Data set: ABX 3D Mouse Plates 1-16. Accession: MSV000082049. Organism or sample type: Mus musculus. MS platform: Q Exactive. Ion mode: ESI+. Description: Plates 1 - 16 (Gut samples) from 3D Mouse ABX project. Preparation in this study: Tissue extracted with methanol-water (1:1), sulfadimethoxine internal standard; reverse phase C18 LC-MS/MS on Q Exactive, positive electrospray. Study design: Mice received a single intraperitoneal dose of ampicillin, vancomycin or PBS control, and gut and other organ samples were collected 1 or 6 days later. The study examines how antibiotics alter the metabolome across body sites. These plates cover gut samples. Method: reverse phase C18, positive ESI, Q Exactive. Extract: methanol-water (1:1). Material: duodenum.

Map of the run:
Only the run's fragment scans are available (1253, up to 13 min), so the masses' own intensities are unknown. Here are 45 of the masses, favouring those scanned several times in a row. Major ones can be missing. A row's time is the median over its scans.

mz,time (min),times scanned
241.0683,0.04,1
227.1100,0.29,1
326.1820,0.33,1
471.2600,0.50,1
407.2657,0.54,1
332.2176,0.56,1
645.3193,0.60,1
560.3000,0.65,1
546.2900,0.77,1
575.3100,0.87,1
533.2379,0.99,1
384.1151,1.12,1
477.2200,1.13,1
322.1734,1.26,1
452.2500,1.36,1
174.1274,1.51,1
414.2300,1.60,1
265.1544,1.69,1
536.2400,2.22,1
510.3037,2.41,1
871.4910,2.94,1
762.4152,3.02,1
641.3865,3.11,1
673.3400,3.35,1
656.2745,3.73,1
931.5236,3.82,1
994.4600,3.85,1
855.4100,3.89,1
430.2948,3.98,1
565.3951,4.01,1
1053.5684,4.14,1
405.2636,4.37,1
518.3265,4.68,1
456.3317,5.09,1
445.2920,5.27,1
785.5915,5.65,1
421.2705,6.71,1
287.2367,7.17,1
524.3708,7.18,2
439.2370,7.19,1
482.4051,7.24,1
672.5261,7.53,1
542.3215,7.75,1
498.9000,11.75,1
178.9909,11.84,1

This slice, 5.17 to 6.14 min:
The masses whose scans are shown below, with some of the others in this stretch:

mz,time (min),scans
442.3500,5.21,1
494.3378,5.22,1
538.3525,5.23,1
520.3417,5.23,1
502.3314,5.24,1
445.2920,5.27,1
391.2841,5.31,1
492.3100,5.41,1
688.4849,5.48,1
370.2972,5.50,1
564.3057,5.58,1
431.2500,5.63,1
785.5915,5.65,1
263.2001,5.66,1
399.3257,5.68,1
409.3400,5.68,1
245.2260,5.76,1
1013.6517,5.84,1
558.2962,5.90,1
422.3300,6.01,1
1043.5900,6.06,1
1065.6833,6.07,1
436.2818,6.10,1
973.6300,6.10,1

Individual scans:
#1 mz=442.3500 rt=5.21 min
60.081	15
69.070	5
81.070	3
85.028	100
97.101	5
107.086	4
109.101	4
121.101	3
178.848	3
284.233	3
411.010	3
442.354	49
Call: [M+H]+ of CAR 18:1;O, C25H47NO5 (rule-based lipid annotation).
Peak formulas, by exact mass:
  442.354 C25H48NO5+ precursor
  107.086 C8H11+
  97.101 C7H13+
  85.028 C4H5O2+
  69.070 C5H9+
  60.081 C3H10N+

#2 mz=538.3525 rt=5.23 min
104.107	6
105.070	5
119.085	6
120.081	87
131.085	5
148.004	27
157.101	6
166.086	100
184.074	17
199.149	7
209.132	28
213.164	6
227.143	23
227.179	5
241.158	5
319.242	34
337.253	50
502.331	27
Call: Composition C33H48NO5+; not identified further. Likely class: Steroids and steroid derivatives.
Peak formulas, by exact mass:
  502.331 C33H44NO3+
  337.253 C24H33O+
  319.242 C24H31+
  241.158 C17H21O+
  227.179 C17H23+
  227.143 C16H19O+
  213.164 C16H21+
  209.132 C16H17+
  199.149 C15H19+
  166.086 C9H12NO2+
  157.101 C12H13+
  131.085 C10H11+
  120.081 C8H10N+
  119.085 C9H11+
  105.070 C8H9+
  104.107 C5H14NO+

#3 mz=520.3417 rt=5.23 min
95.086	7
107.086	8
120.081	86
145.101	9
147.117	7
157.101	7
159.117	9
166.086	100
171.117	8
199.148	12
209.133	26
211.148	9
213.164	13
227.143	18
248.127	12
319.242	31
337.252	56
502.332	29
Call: Composition C33H46NO4+; not identified further. Likely class: Steroids and steroid derivatives.
Peak formulas, by exact mass:
  502.332 C33H44NO3+
  337.252 C24H33O+
  319.242 C24H31+
  248.127 C14H18NO3+
  227.143 C16H19O+
  213.164 C16H21+
  211.148 C16H19+
  209.133 C16H17+
  199.148 C15H19+
  171.117 C13H15+
  166.086 C9H12NO2+
  159.117 C12H15+
  157.101 C12H13+
  147.117 C11H15+
  145.101 C11H13+
  120.081 C8H10N+
  107.086 C8H11+
  95.086 C7H11+

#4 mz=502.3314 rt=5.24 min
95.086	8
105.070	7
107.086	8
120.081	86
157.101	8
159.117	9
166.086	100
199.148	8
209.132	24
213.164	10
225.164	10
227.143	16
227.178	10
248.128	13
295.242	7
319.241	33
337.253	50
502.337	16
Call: Level 3: related to the [M+H-2H2O]+ ion of Phenylalanine conjugated chenodeoxycholic acid, CC(CCC(=O)NC(Cc1ccccc1)C(=O)O)C1CCC2C3C(O)CC4CC(O)CCC4(C)C3CCC12C, with -H2 (-2.0157 Da). That gives C33H44NO3+. The scaffold is a hypothesis.
Peak formulas, by exact mass:
  502.337 C33H44NO3+ precursor
  337.253 C24H33O+
  319.241 C24H31+
  248.128 C14H18NO3+
  227.143 C16H19O+
  225.164 C17H21+
  213.164 C16H21+
  209.132 C16H17+
  199.148 C15H19+
  166.086 C9H12NO2+
  159.117 C12H15+
  157.101 C12H13+
  120.081 C8H10N+
  107.086 C8H11+
  105.070 C8H9+
  95.086 C7H11+

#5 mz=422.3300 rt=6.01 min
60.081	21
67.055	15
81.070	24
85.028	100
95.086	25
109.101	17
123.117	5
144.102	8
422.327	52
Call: Fragments with one fitting formula: 123.117 C9H15+, 109.101 C8H13+, 95.086 C7H11+, 85.028 C4H5O2+, 81.070 C6H9+, 67.055 C5H7+, 60.081 C3H10N+. Tentative formulas, best first: C22H48NO4S+ 0.29.

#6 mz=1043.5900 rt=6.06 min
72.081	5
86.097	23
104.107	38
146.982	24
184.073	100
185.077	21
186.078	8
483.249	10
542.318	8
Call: Fragments with one fitting formula: 104.107 C5H14NO+, 86.097 C5H12N+.

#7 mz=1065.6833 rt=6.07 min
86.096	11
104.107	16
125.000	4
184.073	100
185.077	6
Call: Likely the lipid LPC 18:1 (C26H52NO7P, [2M+Na]+). Another ion of the same compound would help confirm this.
Peak formulas, by exact mass:
  104.107 C5H14NO+
  86.096 C5H12N+

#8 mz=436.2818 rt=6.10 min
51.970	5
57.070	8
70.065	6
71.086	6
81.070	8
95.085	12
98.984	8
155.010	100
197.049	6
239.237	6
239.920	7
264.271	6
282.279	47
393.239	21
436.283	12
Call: Likely the lipid LPE 16:0 (C21H44NO7P, [M+H-H2O]+).
Peak formulas, by exact mass:
  436.283 C21H43NO6P+ precursor
  393.239 C19H38O6P+
  282.279 C18H36NO+
  239.237 C16H31O+
  155.010 C3H8O5P+
  98.984 H4O4P+
  95.085 C7H11+
  81.070 C6H9+
  71.086 C5H11+
  70.065 C4H8N+
  57.070 C4H9+

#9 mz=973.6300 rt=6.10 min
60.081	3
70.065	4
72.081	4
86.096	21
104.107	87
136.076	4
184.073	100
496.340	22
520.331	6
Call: Fragments with one fitting formula: 104.107 C5H14NO+, 86.096 C5H12N+.

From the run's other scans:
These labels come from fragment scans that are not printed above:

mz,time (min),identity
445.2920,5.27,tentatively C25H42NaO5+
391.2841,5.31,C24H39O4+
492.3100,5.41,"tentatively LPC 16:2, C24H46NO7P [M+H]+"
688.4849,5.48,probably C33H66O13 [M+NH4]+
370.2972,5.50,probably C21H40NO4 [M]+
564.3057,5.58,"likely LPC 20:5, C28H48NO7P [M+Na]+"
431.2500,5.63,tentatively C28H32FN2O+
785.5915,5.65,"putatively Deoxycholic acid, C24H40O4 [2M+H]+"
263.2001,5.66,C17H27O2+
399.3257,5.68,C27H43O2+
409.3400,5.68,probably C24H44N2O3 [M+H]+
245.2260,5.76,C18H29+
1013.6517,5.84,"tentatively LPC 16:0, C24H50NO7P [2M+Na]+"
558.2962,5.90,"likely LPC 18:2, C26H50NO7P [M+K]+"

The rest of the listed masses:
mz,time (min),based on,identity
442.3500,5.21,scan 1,"CAR 18:1;O, C25H47NO5 [M+H]+"
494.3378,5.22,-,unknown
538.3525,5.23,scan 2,C33H48NO5+
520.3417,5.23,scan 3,C33H46NO4+
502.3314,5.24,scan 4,C33H44NO3+
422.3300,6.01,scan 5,unknown
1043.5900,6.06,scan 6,unknown
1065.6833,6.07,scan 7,"likely LPC 18:1, C26H52NO7P [2M+Na]+"
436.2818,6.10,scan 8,"likely LPE 16:0, C21H44NO7P [M+H-H2O]+"
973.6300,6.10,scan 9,unknown